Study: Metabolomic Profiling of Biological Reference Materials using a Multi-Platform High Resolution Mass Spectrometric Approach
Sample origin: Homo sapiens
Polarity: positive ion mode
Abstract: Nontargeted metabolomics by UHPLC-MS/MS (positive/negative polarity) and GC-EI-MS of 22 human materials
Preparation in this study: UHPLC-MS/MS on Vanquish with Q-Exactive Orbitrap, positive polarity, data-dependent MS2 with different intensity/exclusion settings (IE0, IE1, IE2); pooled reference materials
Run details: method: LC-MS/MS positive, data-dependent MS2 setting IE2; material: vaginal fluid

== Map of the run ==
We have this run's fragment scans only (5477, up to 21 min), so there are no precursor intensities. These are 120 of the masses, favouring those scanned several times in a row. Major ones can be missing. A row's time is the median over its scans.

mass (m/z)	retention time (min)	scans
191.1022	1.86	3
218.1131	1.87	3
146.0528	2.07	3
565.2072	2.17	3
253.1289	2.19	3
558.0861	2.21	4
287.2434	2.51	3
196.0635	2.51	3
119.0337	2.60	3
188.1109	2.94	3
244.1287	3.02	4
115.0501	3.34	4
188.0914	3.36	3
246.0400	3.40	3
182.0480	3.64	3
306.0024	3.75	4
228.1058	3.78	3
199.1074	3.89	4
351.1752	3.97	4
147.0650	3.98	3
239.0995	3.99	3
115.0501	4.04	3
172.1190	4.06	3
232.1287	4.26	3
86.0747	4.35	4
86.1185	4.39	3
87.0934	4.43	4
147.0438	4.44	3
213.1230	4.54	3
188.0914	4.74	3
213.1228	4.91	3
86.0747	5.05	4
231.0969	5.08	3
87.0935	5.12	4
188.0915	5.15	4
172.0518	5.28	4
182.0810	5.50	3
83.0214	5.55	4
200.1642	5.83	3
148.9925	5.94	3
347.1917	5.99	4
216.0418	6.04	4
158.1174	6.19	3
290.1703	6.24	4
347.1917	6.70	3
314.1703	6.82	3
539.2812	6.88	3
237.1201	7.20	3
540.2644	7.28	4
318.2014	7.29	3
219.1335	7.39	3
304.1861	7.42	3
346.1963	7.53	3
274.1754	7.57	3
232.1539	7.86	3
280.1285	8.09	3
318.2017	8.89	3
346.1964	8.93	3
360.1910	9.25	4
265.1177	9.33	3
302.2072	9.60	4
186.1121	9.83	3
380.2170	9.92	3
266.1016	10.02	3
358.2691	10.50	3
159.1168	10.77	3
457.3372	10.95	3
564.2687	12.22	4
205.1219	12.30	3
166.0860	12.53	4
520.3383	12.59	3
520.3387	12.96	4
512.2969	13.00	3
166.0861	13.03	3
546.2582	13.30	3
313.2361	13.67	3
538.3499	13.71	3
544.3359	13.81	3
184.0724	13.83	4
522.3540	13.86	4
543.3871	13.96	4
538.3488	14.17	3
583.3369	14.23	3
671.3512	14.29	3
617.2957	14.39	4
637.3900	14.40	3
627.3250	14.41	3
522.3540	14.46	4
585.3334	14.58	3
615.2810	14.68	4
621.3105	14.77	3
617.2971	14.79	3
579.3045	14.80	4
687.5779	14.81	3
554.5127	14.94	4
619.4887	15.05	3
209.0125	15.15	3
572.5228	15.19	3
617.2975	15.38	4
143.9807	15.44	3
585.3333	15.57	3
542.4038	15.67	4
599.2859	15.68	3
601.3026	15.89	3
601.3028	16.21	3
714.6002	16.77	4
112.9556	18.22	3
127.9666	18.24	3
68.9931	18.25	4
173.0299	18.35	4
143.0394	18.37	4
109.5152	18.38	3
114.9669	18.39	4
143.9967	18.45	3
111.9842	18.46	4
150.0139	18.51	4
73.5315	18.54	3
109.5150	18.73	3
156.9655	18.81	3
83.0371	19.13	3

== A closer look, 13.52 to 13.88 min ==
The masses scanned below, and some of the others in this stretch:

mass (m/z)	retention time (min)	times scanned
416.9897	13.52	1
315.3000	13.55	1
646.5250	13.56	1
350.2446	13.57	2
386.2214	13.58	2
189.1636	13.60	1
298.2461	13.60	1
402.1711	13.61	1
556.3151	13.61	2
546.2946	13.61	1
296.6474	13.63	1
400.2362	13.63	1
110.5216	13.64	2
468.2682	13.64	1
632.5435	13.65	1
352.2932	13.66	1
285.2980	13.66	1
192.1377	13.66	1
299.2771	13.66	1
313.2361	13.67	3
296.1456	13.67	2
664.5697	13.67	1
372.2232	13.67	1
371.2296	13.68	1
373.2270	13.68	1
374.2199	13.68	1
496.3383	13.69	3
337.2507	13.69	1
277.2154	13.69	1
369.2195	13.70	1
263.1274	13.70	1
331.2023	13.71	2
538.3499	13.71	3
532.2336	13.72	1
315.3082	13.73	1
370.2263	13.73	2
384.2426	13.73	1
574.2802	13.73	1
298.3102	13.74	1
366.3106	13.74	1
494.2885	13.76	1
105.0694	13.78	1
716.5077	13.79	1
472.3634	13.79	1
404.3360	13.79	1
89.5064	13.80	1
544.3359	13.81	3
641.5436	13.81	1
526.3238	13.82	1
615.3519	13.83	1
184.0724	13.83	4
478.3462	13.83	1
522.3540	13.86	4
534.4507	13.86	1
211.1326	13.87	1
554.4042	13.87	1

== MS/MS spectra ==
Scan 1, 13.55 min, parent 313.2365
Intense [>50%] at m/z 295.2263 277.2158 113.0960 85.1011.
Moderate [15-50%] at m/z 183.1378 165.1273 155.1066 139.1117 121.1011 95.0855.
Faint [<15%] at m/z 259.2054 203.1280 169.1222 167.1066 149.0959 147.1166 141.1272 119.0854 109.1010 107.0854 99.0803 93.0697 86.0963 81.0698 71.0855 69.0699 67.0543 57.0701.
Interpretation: Composition C18H33O4+; not identified further.
Assigned peaks: 295.2263 C18H31O3+ loss of H2O; 277.2158 C18H29O2+ loss of 2 H2O; 259.2054 C18H27O+ loss of 3 H2O; 203.1280 C10H19O4+; 183.1378 C11H19O2+; 169.1222 C10H17O2+; 167.1066 C10H15O2+; 165.1273 C11H17O+; 155.1066 C9H15O2+; 149.0959 C10H13O+; 147.1166 C11H15+; 141.1272 C9H17O+; 139.1117 C9H15O+; 121.1011 C9H13+; 119.0854 C9H11+; 113.0960 C7H13O+; 109.1010 C8H13+; 107.0854 C8H11+; 99.0803 C6H11O+; 95.0855 C7H11+; 93.0697 C7H9+; 85.1011 C6H13+; 81.0698 C6H9+; 71.0855 C5H11+; 69.0699 C5H9+; 67.0543 C5H7+; 57.0701 C4H9+
Ranked candidates for C18H32O4 [M+H]+: 0.13 10,12-dioxooctadecanoic acid, CCCCCCC(=O)CC(=O)CCCCCCCCC(=O)O; 0.87 not listed

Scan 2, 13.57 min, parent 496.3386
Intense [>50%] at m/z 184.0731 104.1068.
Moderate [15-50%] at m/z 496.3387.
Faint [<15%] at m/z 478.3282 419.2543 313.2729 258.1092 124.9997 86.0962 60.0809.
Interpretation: [M+H]+ of LPC 16:0, C24H50NO7P (rule-based lipid annotation).
Assigned peaks: 496.3387 precursor; 478.3282 C24H49NO6P+ loss of H2O; 184.0731 C5H15NO4P+; 104.1068 C5H14NO+; 86.0962 C5H12N+

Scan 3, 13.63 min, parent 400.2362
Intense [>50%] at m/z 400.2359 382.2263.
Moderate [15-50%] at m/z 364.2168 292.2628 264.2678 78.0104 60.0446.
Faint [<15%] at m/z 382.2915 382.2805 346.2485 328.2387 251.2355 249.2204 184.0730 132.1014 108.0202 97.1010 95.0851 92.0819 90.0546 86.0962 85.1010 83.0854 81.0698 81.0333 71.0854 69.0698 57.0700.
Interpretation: Losses from the precursor: H2O to 382.2263. Small ions: 132.1014 C6H14NO2+, 97.1010 C7H13+, 95.0851 C7H11+, 90.0546 C3H8NO2+, 86.0962 C5H12N+, 85.1010 C6H13+, 83.0854 C6H11+, 81.0698 C6H9+, 81.0333 C5H5O+, 71.0854 C5H11+, 69.0698 C5H9+, 60.0446 C2H6NO+, 57.0700 C4H9+.

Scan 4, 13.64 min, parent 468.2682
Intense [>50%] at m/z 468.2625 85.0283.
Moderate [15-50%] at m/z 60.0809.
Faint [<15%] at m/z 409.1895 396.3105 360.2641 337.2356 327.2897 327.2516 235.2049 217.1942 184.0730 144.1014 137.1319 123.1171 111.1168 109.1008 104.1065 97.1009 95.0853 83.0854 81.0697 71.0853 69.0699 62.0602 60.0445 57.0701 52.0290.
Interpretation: Small ions: 104.1065 C5H14NO+, 85.0283 C4H5O2+, 60.0809 C3H10N+.

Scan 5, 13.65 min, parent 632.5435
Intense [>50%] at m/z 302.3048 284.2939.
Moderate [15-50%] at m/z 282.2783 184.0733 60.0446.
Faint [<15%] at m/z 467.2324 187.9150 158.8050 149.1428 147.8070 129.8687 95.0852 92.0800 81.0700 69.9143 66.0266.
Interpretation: Tentative formulas, best first: C36H74NO7+ 0.80. Assuming C36H74NO7+: assigned product ions: 302.3048 C18H40NO2+, 284.2939 C18H38NO+, 282.2783 C18H36NO+.

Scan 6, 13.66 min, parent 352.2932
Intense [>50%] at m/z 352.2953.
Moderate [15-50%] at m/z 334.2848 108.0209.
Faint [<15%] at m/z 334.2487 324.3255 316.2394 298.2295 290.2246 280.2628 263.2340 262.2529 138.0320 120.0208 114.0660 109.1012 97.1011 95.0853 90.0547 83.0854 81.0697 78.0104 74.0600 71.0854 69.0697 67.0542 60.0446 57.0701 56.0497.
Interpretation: Small ions: 114.0660 C4H8N3O+, 95.0853 C7H11+, 81.0697 C6H9+, 69.0697 C5H9+, 60.0446 C2H6NO+.

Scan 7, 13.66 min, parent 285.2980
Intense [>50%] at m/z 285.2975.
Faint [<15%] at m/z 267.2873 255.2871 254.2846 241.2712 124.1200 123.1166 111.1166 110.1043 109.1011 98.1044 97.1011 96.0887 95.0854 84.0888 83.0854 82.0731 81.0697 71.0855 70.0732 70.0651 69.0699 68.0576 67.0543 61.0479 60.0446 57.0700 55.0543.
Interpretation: Losses from the precursor: H2O to 267.2873, CH2O to 255.2871. Small ions: 83.0854 C6H11+, 81.0697 C6H9+, 71.0855 C5H11+, 70.0651 C4H8N+, 69.0699 C5H9+, 67.0543 C5H7+, 60.0446 C2H6NO+, 57.0700 C4H9+, 55.0543 C4H7+.

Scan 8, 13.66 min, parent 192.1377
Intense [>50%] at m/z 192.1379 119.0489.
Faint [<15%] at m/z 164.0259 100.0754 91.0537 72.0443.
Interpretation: Composition C12H18NO+; not identified further.
Assigned peaks: 192.1379 precursor; 119.0489 C8H7O+ loss of C4H11N; 100.0754 C5H10NO+ loss of C7H8

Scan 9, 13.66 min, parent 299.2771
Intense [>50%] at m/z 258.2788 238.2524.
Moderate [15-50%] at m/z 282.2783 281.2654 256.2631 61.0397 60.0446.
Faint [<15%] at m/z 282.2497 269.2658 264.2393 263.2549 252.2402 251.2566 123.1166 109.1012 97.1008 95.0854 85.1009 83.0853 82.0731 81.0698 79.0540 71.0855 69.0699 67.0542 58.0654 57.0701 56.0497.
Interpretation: Ion formula probably C18H36NO2+. The selected precursor is its M+1 isotope peak.

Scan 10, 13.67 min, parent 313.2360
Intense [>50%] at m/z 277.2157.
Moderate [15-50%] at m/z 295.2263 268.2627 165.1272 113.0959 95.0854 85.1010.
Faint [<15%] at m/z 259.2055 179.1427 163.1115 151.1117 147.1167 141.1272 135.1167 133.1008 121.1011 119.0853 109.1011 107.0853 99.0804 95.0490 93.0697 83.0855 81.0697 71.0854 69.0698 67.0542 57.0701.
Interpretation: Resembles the [M+H-H2O]+ spectrum of FA 18:2;O3 (m/z 311.2217); the precursor differs by +H2. (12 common, 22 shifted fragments) Ion formula C18H33O4+. Reads as two more hydrogens (a reduced form). The scaffold is a hypothesis.
Assigned peaks: 295.2263 C18H31O3+ loss of H2O; 277.2157 C18H29O2+ loss of 2 H2O; 259.2055 C18H27O+ loss of 3 H2O; 179.1427 C12H19O+; 165.1272 C11H17O+; 163.1115 C11H15O+; 151.1117 C10H15O+; 147.1167 C11H15+; 135.1167 C10H15+; 133.1008 C10H13+; 121.1011 C9H13+; 119.0853 C9H11+; 113.0959 C7H13O+; 109.1011 C8H13+; 107.0853 C8H11+; 99.0804 C6H11O+; 95.0854 C7H11+; 95.0490 C6H7O+; 93.0697 C7H9+; 85.1010 C6H13+; 83.0855 C6H11+; 81.0697 C6H9+; 71.0854 C5H11+; 69.0698 C5H9+; 67.0542 C5H7+; 57.0701 C4H9+

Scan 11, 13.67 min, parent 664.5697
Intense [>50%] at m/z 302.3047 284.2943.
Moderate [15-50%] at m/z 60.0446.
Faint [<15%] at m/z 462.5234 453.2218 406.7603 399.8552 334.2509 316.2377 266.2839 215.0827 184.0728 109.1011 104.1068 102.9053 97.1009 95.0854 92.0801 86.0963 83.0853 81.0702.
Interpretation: Tentative formulas, best first: C37H78NO8+ 0.51. Assuming C37H78NO8+: peaks explained: 302.3047 C18H40NO2+, 284.2943 C18H38NO+, 266.2839 C18H36N+.

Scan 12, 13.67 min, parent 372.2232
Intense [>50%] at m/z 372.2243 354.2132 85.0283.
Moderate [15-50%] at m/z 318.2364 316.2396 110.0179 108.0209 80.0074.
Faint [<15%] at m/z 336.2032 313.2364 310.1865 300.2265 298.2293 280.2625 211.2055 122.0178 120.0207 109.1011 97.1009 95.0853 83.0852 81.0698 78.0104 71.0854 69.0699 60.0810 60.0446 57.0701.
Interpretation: Ion formula probably C18H38Cl2NO2+. The selected precursor is its M+2 isotope peak.

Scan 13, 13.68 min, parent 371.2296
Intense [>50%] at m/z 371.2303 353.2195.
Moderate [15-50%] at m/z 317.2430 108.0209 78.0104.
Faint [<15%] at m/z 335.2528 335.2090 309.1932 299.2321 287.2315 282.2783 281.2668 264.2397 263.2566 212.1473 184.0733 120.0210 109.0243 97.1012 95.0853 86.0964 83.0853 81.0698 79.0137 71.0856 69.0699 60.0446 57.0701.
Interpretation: Composition C18H38Cl2NO2+; not identified further. The selected precursor is its M+1 isotope peak.

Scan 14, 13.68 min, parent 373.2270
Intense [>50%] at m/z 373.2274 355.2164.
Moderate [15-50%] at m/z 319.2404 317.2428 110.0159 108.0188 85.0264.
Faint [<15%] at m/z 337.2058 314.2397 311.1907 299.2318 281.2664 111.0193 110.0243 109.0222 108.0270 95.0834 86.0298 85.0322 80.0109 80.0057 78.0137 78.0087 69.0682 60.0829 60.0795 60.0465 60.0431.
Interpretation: Ion formula probably C25H29N2O+.

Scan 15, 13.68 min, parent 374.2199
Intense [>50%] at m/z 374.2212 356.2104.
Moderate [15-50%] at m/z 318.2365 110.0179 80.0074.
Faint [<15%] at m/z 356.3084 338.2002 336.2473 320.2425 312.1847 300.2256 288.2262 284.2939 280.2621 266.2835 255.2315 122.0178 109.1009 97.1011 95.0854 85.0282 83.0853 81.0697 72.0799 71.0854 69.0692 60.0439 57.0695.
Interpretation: Losses from the precursor: H2O to 356.2104. Small ions: 95.0854 C7H11+, 60.0439 C2H6NO+.

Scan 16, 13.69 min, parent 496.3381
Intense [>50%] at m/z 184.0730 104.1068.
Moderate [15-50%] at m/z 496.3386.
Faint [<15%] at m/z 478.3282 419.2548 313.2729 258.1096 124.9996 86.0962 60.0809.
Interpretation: Fragments are those of a lysophosphatidylcholine. Mass fits LPC 16:0, C24H50NO7P, as [M+H]+. The spectrum gives chain length, not branching or attachment site.
Assigned peaks: 496.3386 precursor; 478.3282 C24H49NO6P+ loss of H2O; 184.0730 C5H15NO4P+; 104.1068 C5H14NO+; 86.0962 C5H12N+

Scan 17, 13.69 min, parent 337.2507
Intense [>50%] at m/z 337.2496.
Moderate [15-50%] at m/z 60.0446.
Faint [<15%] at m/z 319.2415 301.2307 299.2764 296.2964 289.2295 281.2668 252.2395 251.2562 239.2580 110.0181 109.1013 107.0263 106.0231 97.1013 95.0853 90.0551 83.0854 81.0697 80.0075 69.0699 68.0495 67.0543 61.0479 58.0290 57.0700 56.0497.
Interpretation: Losses from the precursor: H2O to 319.2415. Small ions: 81.0697 C6H9+, 68.0495 C4H6N+, 60.0446 C2H6NO+, 56.0497 C3H6N+.

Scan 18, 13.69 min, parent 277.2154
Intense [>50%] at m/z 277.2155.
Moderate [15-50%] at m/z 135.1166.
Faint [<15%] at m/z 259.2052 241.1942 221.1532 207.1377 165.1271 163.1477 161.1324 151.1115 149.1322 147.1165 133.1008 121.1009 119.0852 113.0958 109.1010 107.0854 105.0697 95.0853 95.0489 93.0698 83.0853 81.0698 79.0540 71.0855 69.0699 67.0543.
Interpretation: Composition C18H29O2+; not identified further.
Assigned peaks: 277.2155 precursor; 259.2052 C18H27O+ loss of H2O; 241.1942 C18H25+ loss of 2 H2O; 221.1532 C14H21O2+ loss of C4H8; 207.1377 C13H19O2+ loss of C5H10; 165.1271 C11H17O+; 163.1477 C12H19+; 161.1324 C12H17+; 151.1115 C10H15O+; 149.1322 C11H17+; 147.1165 C11H15+; 135.1166 C10H15+; 133.1008 C10H13+; 121.1009 C9H13+; 119.0852 C9H11+; 113.0958 C7H13O+; 109.1010 C8H13+; 107.0854 C8H11+; 105.0697 C8H9+; 95.0853 C7H11+; 95.0489 C6H7O+; 93.0698 C7H9+; 83.0853 C6H11+; 81.0698 C6H9+; 79.0540 C6H7+; 71.0855 C5H11+; 69.0699 C5H9+; 67.0543 C5H7+

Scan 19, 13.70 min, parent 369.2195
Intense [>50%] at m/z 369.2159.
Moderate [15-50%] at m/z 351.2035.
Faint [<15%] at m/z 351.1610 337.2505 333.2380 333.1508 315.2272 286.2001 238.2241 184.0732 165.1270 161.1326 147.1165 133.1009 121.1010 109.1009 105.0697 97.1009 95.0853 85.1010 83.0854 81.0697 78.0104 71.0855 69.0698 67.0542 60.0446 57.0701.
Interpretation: Small ions: 165.1270 C11H17O+, 161.1326 C12H17+, 147.1165 C11H15+, 133.1009 C10H13+, 121.1010 C9H13+, 109.1009 C8H13+, 105.0697 C8H9+, 97.1009 C7H13+, 95.0853 C7H11+, 85.1010 C6H13+, 83.0854 C6H11+, 81.0697 C6H9+, 71.0855 C5H11+, 69.0698 C5H9+, 67.0542 C5H7+, 60.0446 C2H6NO+, 57.0701 C4H9+.

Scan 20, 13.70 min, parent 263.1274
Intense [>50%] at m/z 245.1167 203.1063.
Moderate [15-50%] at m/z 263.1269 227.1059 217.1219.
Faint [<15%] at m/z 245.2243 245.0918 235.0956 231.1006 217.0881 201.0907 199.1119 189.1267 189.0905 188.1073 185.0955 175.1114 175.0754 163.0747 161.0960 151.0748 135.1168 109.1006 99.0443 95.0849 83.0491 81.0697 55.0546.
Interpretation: Likely formula C15H18O4 ([M+H]+, ion C15H19O4+).
Assigned peaks: 263.1269 precursor; 245.1167 C15H17O3+ loss of H2O; 227.1059 C15H15O2+ loss of 2 H2O; 217.1219 C14H17O2+ loss of CH2O2; 203.1063 C13H15O2+ loss of C2H4O2; 201.0907 C13H13O2+ loss of C2H6O2; 199.1119 C14H15O+ loss of CH2O2 + H2O; 189.0905 C12H13O2+ loss of C3H6O2
Ranked candidates for C15H18O4 [M+H]+: 0.09 CC(=CCC1=CC(=O)C(C)=C(C)C1=O)CCC(=O)O; 0.08 Cc1c(O)cc(C=CC2(C)CCC(=O)O2)c(O)c1C; 0.83 not listed

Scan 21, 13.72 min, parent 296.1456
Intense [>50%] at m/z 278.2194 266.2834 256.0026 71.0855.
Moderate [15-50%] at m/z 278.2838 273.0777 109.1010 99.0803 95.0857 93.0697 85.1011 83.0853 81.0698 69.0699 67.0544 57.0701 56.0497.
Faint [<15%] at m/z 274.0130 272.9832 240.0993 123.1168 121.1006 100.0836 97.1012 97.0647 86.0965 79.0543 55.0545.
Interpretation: Small ions: 123.1168 C9H15+, 121.1006 C9H13+, 109.1010 C8H13+, 99.0803 C6H11O+, 97.1012 C7H13+, 97.0647 C6H9O+, 95.0857 C7H11+, 93.0697 C7H9+, 86.0965 C5H12N+, 85.1011 C6H13+, 83.0853 C6H11+, 81.0698 C6H9+, 79.0543 C6H7+, 71.0855 C5H11+, 69.0699 C5H9+, 67.0544 C5H7+, 57.0701 C4H9+, 56.0497 C3H6N+, 55.0545 C4H7+.

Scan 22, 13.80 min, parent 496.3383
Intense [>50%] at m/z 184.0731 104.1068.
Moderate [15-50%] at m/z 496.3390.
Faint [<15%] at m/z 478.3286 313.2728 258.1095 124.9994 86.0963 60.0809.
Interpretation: Lipid: LPC 16:0 (C24H50NO7P, [M+H]+).
Assigned peaks: 496.3390 precursor; 478.3286 C24H49NO6P+ loss of H2O; 184.0731 C5H15NO4P+; 104.1068 C5H14NO+; 86.0963 C5H12N+

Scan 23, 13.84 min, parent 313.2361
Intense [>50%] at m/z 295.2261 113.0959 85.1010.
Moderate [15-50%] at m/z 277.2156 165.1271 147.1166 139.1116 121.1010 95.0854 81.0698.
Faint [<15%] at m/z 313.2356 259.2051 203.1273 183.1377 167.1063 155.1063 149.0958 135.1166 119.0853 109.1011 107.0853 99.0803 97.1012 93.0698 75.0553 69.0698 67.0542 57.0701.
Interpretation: Composition C18H33O4+; not identified further.
Assigned peaks: 313.2356 precursor; 295.2261 C18H31O3+ loss of H2O; 277.2156 C18H29O2+ loss of 2 H2O; 259.2051 C18H27O+ loss of 3 H2O; 203.1273 C10H19O4+; 183.1377 C11H19O2+; 167.1063 C10H15O2+; 165.1271 C11H17O+; 155.1063 C9H15O2+; 149.0958 C10H13O+; 147.1166 C11H15+; 139.1116 C9H15O+; 135.1166 C10H15+; 121.1010 C9H13+; 119.0853 C9H11+; 113.0959 C7H13O+; 109.1011 C8H13+; 107.0853 C8H11+; 99.0803 C6H11O+; 97.1012 C7H13+; 95.0854 C7H11+; 93.0698 C7H9+; 85.1010 C6H13+; 81.0698 C6H9+; 69.0698 C5H9+; 67.0542 C5H7+; 57.0701 C4H9+
Ranked candidates for C18H32O4 [M+H]+: 0.13 10,12-dioxooctadecanoic acid, CCCCCCC(=O)CC(=O)CCCCCCCCC(=O)O; 0.87 not listed

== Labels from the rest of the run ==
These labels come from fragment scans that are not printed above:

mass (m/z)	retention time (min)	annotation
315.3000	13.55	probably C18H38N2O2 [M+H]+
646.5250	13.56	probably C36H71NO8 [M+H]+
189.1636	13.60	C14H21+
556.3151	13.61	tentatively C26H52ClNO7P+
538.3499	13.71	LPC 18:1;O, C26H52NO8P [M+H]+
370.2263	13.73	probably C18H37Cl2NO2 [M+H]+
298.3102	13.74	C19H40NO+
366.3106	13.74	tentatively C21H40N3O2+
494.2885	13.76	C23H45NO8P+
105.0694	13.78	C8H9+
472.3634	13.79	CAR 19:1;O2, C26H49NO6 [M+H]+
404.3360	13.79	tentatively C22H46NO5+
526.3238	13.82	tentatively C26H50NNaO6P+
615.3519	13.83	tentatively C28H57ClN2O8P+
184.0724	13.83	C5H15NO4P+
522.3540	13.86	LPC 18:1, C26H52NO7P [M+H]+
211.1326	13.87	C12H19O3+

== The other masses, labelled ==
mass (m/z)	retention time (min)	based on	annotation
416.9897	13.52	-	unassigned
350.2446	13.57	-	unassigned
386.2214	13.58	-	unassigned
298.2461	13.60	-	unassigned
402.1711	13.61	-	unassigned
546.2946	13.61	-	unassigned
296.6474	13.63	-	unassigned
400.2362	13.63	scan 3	unassigned
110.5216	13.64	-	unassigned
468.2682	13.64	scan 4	unassigned
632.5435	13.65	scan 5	unassigned
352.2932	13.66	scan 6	unassigned
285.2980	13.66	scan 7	unassigned
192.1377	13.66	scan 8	C12H18NO+
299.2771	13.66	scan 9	perhaps an isotope peak of C18H36NO2+
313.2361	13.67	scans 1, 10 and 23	C18H33O4+
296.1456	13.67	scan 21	unassigned
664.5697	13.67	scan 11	unassigned
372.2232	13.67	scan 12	perhaps an isotope peak of C18H38Cl2NO2+
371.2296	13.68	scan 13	perhaps an isotope peak of C18H38Cl2NO2+
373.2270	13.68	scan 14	tentatively C25H29N2O+
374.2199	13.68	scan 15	unassigned
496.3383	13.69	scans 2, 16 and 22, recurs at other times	LPC 16:0, C24H50NO7P [M+H]+ (perhaps background, or a peak's tail)
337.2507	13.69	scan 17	unassigned
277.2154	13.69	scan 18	C18H29O2+
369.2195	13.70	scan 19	unassigned
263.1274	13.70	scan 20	probably C15H18O4 [M+H]+
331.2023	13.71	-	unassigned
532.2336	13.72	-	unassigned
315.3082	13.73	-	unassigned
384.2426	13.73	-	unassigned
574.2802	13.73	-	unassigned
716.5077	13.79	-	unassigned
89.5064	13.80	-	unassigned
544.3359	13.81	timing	probably [M+Na]+ of the molecule that gives 522.3540 (LPC 18:1)
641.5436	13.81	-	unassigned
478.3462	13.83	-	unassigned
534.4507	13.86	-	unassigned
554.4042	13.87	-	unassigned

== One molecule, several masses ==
- At 13.86 min, 2 masses probably come from one molecule, LPC 18:1 (C26H52NO7P): 522.3540 [M+H]+ and 544.3359 [M+Na]+.